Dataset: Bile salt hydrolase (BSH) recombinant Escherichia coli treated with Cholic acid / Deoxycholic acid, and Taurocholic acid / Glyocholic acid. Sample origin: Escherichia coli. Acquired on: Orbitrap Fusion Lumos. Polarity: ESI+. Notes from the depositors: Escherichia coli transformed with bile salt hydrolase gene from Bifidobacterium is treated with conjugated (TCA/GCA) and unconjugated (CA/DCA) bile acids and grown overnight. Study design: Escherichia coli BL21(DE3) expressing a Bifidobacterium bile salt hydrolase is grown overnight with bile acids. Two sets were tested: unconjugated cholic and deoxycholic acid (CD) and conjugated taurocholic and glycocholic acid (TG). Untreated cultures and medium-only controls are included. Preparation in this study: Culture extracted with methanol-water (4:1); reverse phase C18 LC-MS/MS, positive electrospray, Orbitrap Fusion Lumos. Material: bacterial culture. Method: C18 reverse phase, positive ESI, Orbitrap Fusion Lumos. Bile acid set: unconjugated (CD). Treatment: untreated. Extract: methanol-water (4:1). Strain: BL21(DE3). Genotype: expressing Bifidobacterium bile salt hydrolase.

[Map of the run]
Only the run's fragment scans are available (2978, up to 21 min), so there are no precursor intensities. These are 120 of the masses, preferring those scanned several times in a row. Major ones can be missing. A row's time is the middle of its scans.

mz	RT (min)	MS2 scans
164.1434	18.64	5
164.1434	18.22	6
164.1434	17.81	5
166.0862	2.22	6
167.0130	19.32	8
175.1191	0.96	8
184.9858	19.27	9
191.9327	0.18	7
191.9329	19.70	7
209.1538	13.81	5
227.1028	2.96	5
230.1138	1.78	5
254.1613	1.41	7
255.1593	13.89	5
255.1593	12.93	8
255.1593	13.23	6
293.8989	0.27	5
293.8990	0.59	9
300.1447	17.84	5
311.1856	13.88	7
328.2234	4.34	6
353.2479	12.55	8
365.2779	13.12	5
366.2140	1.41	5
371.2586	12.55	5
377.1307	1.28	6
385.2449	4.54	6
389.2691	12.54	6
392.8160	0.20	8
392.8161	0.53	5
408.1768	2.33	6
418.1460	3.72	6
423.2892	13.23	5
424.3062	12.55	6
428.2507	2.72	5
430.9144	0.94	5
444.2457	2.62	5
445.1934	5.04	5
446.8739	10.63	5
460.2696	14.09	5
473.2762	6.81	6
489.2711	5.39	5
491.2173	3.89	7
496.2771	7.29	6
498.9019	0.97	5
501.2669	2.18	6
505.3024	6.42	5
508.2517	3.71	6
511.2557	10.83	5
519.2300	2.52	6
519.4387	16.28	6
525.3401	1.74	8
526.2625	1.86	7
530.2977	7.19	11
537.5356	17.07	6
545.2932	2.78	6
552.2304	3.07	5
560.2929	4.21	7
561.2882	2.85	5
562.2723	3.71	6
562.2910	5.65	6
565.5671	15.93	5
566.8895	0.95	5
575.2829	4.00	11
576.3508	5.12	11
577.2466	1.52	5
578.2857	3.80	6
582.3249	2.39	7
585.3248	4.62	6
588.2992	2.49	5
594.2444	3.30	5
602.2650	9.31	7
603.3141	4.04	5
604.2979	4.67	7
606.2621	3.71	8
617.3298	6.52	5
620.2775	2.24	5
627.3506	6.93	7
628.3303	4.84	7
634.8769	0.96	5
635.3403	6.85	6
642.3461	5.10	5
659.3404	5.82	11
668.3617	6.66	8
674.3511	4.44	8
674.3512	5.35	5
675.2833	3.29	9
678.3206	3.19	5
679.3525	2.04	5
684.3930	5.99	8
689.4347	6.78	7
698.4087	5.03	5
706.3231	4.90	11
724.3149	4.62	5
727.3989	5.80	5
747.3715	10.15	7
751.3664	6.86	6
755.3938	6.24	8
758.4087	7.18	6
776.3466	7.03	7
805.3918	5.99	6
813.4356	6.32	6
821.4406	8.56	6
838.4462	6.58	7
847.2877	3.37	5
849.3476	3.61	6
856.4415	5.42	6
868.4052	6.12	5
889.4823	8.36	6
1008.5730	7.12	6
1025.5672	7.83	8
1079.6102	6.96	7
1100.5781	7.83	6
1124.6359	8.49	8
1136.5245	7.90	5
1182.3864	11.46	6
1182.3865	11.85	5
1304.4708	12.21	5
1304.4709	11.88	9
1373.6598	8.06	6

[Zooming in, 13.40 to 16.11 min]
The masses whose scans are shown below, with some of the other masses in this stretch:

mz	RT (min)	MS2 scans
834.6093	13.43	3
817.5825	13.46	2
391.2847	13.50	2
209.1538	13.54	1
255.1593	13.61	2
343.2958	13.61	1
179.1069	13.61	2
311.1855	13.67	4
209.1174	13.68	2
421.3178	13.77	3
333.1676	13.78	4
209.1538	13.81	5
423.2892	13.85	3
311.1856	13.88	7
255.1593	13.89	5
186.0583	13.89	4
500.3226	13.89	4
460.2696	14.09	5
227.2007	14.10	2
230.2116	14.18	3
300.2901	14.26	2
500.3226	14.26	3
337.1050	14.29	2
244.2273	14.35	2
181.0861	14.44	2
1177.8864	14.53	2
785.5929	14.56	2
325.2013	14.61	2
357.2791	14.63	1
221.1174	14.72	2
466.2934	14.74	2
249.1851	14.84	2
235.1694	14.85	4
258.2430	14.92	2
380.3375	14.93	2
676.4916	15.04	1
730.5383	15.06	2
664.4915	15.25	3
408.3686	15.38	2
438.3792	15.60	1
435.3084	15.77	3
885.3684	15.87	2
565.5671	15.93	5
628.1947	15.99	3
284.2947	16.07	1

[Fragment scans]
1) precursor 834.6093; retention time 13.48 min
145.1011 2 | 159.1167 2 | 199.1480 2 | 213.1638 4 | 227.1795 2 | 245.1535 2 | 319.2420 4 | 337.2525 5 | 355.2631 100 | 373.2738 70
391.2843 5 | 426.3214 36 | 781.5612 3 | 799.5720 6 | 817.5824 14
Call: Composition C48H84NO10+; not identified further.
Peak formulas, by exact mass:
817.5824 C48H81O10+ loss of NH3
799.5720 C48H79O9+ loss of H2O + NH3
426.3214 C24H44NO5+
391.2843 C24H39O4+
373.2738 C24H37O3+
355.2631 C24H35O2+
337.2525 C24H33O+

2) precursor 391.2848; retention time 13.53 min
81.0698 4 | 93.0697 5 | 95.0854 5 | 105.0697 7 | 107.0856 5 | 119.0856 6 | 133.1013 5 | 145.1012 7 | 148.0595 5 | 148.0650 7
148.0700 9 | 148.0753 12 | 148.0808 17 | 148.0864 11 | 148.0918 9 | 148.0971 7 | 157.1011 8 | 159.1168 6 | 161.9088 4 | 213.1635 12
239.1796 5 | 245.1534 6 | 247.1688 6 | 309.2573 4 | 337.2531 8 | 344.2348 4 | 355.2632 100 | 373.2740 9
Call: Composition C24H39O4+; not identified further. Likely class: Steroids and steroid derivatives.
Peak formulas, by exact mass:
373.2740 C24H37O3+ loss of H2O
355.2632 C24H35O2+ loss of 2 H2O
337.2531 C24H33O+ loss of 3 H2O
309.2573 C23H33+
247.1688 C16H23O2+ loss of C8H16O2
245.1534 C16H21O2+ loss of C8H18O2
213.1635 C16H21+ loss of C8H18O4
159.1168 C12H15+
157.1011 C12H13+
145.1012 C11H13+
133.1013 C10H13+
119.0856 C9H11+
107.0856 C8H11+
105.0697 C8H9+
95.0854 C7H11+
93.0697 C7H9+

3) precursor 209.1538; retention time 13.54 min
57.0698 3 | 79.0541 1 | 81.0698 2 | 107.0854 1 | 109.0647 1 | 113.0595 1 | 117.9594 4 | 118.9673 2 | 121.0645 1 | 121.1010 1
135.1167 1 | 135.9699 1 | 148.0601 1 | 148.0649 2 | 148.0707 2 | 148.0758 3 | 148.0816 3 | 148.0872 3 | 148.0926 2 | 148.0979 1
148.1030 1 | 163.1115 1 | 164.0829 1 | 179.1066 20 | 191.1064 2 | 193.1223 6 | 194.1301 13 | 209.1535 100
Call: Composition C13H21O2+; not identified further.
Peak formulas, by exact mass:
209.1535 C13H21O2+ (precursor)
194.1301 C12H18O2+•
193.1223 C12H17O2+ loss of CH4
179.1066 C11H15O2+ loss of C2H6
163.1115 C11H15O+ loss of C2H6O
135.1167 C10H15+ loss of C3H6O2
121.1010 C9H13+ loss of C4H8O2
121.0645 C8H9O+ loss of C5H12O
113.0595 C6H9O2+ loss of C7H12
109.0647 C7H9O+ loss of C6H12O
107.0854 C8H11+ loss of C5H10O2
81.0698 C6H9+ loss of C7H12O2
79.0541 C6H7+ loss of C7H14O2
57.0698 C4H9+ loss of C9H12O2

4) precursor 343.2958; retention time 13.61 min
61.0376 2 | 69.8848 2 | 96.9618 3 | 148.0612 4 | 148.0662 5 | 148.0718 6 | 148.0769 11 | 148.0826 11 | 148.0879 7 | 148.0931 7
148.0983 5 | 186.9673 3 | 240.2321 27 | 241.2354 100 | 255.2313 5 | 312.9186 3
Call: Best ion formula, uncertain: C19H39N2O3+. Some main peaks are unassigned, so the spectrum may be mixed.

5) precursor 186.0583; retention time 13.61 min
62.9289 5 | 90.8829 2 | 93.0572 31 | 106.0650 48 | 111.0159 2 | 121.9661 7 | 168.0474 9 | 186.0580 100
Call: Likely formula C8H11NO2S ([M+H]+, ion C8H12NO2S+). Likely class: Pyridines and derivatives.
Peak formulas, by exact mass:
186.0580 C8H12NO2S+ (precursor)
168.0474 C8H10NOS+ loss of H2O
106.0650 C7H8N+ loss of CH4O2S
93.0572 C6H7N+•

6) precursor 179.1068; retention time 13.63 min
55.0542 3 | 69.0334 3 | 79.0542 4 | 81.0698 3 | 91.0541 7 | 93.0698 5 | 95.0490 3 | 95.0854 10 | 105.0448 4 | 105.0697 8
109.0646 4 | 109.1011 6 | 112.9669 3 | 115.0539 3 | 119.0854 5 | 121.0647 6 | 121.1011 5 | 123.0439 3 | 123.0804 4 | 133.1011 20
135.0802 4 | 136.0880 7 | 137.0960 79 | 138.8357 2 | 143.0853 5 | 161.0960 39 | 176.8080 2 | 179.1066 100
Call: Composition C11H15O2+; not identified further. Likely class: Organooxygen compounds.
Peak formulas, by exact mass:
179.1066 C11H15O2+ (precursor)
161.0960 C11H13O+ loss of H2O
143.0853 C11H11+ loss of 2 H2O
137.0960 C9H13O+ loss of C2H2O
135.0802 C9H11O+ loss of C2H4O
133.1011 C10H13+ loss of CH2O2
123.0804 C8H11O+ loss of C3H4O
123.0439 C7H7O2+ loss of C4H8
121.1011 C9H13+ loss of C2H2O2
121.0647 C8H9O+ loss of C3H6O
119.0854 C9H11+ loss of C2H4O2
109.1011 C8H13+ loss of C3H2O2
109.0646 C7H9O+ loss of C4H6O
105.0697 C8H9+ loss of C3H6O2
95.0854 C7H11+ loss of C4H4O2
95.0490 C6H7O+ loss of C5H8O
93.0698 C7H9+ loss of C4H6O2
91.0541 C7H7+ loss of C4H8O2
79.0542 C6H7+ loss of C5H8O2

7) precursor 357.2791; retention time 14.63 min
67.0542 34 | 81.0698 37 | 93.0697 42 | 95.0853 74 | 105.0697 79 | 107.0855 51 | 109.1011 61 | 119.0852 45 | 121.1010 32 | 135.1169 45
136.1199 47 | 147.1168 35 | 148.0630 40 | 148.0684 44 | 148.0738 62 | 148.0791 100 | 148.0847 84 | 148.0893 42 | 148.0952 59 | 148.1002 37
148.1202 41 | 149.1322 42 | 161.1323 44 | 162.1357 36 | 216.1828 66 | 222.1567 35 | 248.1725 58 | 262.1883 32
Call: Best ion formula, uncertain: C24H37O2+. Some main peaks are unassigned, so the spectrum may be mixed.

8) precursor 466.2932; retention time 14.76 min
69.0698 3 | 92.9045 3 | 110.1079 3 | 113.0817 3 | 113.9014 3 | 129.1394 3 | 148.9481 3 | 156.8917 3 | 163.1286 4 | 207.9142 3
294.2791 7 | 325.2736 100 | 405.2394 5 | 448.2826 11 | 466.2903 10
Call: [M+H]+ of LPE 17:1, C22H44NO7P (rule-based lipid annotation). Double-bond position and branching are not determined.
Peak formulas, by exact mass:
466.2903 C22H45NO7P+ (precursor)
448.2826 C22H43NO6P+ loss of H2O
405.2394 C20H38O6P+ loss of C2H7NO
325.2736 C20H37O3+ loss of C2H8NO4P
294.2791 C19H36NO+ loss of C3H9O6P

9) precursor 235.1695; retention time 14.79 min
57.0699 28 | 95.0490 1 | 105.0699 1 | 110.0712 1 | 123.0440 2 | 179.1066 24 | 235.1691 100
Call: Composition C15H23O2+; not identified further.
Peak formulas, by exact mass:
235.1691 C15H23O2+ (precursor)
179.1066 C11H15O2+ loss of C4H8
123.0440 C7H7O2+ loss of C8H16
57.0699 C4H9+ loss of C11H14O2

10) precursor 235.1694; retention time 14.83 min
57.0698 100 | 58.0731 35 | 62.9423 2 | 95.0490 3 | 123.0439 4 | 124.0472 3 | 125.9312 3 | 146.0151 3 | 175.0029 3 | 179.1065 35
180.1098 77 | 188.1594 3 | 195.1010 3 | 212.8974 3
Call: Likely formula C15H22O2 ([M+H]+, ion C15H23O2+).
Peak formulas, by exact mass:
179.1065 C11H15O2+ loss of C4H8
123.0439 C7H7O2+ loss of C8H16
57.0698 C4H9+ loss of C11H14O2
Chance of each structure for C15H22O2 [M+H]+:
3,5-Ditert-butyl-4-hydroxybenzaldehyde, CC(C)(C)c1cc(C=O)cc(C(C)(C)C)c1O, p=0.23
3,5-Di-tert-butylsalicylaldehyde, CC(C)(C)c1cc(C=O)c(O)c(C(C)(C)C)c1, p=0.19
3,5-Di-tert-butylbenzoic acid, CC(C)(C)c1cc(C(=O)O)cc(C(C)(C)C)c1, p=0.03
something else, p=0.55

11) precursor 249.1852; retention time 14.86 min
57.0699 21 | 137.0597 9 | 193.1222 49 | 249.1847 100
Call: Composition C16H25O2+; not identified further.
Peak formulas, by exact mass:
249.1847 C16H25O2+ (precursor)
193.1222 C12H17O2+ loss of C4H8
137.0597 C8H9O2+ loss of C8H16
57.0699 C4H9+ loss of C12H16O2

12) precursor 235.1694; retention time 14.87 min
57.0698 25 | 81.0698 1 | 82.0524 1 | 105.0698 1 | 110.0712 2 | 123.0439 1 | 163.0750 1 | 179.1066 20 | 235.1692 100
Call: Composition C15H23O2+; not identified further.
Peak formulas, by exact mass:
235.1692 C15H23O2+ (precursor)
179.1066 C11H15O2+ loss of C4H8
123.0439 C7H7O2+ loss of C8H16
57.0698 C4H9+ loss of C11H14O2

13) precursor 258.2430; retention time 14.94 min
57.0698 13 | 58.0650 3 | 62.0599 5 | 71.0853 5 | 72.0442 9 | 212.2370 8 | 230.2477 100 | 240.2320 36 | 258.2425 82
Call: Likely formula C15H31NO2 ([M+H]+, ion C15H32NO2+).
Peak formulas, by exact mass:
258.2425 C15H32NO2+ (precursor)
240.2320 C15H30NO+ loss of H2O
230.2477 C14H32NO+ loss of CO
212.2370 C14H30N+ loss of CH2O2
72.0442 C3H6NO+ loss of C12H26O
71.0853 C5H11+ loss of C10H21NO2
62.0599 C2H8NO+ loss of C13H24O
57.0698 C4H9+
Chance of each structure for C15H31NO2 [M+H]+:
CCCCCCCCCCCCN(C=O)CCO (in silico), p=0.20
something else, p=0.80

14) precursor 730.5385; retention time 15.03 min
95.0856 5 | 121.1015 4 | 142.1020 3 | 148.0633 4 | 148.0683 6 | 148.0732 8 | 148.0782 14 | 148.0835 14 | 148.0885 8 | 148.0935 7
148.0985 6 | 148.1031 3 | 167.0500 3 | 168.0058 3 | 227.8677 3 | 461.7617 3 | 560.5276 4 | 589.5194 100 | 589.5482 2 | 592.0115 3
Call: phosphatidylethanolamine; PE 35:2; C40H76NO8P; [M+H]+. Only the total of carbons and double bonds is known.
Peak formulas, by exact mass:
589.5194 C38H69O4+ loss of C2H8NO4P
95.0856 C7H11+

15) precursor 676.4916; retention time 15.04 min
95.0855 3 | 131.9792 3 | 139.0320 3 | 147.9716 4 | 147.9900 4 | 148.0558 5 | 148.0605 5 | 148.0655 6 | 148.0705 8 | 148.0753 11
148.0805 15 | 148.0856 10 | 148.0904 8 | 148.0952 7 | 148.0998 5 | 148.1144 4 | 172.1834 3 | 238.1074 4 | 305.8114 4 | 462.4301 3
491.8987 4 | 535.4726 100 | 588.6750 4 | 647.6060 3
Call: phosphatidylethanolamine; PE 31:1; C36H70NO8P; [M+H]+.
Peak formulas, by exact mass:
535.4726 C34H63O4+ loss of C2H8NO4P
238.1074 C12H16NO4+

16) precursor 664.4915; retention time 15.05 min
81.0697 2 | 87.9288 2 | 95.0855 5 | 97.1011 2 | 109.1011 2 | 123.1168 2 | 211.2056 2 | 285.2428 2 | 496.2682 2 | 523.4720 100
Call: phosphatidylethanolamine; PE 30:0; C35H70NO8P; [M+H]+.
Peak formulas, by exact mass:
523.4720 C33H63O4+ loss of C2H8NO4P
95.0855 C7H11+

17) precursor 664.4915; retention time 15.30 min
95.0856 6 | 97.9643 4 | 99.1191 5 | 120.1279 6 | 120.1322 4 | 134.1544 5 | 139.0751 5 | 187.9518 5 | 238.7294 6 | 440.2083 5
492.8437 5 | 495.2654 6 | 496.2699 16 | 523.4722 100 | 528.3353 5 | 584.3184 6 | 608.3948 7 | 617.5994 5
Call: Fragments are those of a phosphatidylethanolamine. Mass fits PE 30:0, C35H70NO8P, as [M+H]+. Sum composition; the individual chains are not resolved.
Peak formulas, by exact mass:
523.4722 C33H63O4+ loss of C2H8NO4P
139.0751 C8H11O2+
95.0856 C7H11+

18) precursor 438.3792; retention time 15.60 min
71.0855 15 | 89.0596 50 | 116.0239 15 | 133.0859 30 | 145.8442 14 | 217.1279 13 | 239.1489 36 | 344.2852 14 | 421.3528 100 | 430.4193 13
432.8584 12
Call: Likely formula C23H48O6 ([M+NH4]+, ion C23H52NO6+). Likely class: Organooxygen compounds.
Peak formulas, by exact mass:
421.3528 C23H49O6+ loss of NH3
239.1489 C10H23O6+ loss of C13H29N
71.0855 C5H11+
Chance of each structure for C23H48O6 [M+NH4]+:
2-[2-[2-[2-(2-tridecoxyethoxy)ethoxy]ethoxy]ethoxy]ethanol, CCCCCCCCCCCCCOCCOCCOCCOCCOCCO, p=0.25
something else, p=0.75

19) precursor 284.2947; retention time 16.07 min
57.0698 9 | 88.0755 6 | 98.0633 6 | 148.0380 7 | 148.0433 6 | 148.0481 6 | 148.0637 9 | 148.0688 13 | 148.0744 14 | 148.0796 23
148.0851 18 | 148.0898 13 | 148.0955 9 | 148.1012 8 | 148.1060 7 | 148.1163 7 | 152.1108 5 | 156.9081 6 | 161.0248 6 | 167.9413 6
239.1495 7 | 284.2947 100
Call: Best ion formula, uncertain: C18H38NO+. This scan alone may not settle the call.

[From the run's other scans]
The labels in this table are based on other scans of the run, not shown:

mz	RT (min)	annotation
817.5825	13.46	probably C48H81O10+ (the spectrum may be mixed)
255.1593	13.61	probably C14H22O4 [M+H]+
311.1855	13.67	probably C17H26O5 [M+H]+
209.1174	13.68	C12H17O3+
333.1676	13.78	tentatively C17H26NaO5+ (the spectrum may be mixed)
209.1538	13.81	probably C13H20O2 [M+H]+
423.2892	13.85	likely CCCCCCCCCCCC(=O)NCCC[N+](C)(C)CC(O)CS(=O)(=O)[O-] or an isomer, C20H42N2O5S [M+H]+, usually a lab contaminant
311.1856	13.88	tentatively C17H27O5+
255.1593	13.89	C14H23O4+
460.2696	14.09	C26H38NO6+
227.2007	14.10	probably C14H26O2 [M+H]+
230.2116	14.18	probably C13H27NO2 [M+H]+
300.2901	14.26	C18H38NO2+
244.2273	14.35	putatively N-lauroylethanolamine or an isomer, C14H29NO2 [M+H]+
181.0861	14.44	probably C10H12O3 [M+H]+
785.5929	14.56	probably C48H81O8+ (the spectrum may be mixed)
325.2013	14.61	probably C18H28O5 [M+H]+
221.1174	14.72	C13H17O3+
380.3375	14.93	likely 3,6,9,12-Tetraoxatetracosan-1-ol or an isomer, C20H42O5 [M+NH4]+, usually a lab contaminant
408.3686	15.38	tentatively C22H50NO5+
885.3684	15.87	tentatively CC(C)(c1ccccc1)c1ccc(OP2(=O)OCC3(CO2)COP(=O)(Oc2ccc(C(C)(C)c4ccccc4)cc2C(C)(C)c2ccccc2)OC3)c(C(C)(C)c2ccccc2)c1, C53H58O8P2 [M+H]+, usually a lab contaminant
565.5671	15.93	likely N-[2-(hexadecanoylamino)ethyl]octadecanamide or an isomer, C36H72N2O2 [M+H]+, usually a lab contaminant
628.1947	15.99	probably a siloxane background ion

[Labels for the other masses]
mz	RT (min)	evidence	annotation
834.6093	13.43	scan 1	C48H84NO10+
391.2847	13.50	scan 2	C24H39O4+
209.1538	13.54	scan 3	C13H21O2+
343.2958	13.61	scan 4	tentatively C19H39N2O3+ (the spectrum may be mixed)
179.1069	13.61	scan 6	C11H15O2+
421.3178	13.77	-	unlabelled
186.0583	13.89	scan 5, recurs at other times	probably C8H11NO2S [M+H]+ (perhaps background, or a peak's tail)
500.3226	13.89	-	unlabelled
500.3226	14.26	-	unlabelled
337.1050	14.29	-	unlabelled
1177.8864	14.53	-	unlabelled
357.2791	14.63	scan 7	tentatively C24H37O2+ (the spectrum may be mixed)
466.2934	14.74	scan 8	LPE 17:1, C22H44NO7P [M+H]+
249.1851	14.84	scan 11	C16H25O2+
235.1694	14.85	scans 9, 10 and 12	probably C15H22O2 [M+H]+
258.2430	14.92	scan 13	probably C15H31NO2 [M+H]+
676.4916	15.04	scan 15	PE 31:1, C36H70NO8P [M+H]+
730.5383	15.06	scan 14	PE 35:2, C40H76NO8P [M+H]+
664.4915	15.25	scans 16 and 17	PE 30:0, C35H70NO8P [M+H]+
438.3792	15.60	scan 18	probably C23H48O6 [M+NH4]+
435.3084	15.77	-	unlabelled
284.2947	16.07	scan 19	tentatively C18H38NO+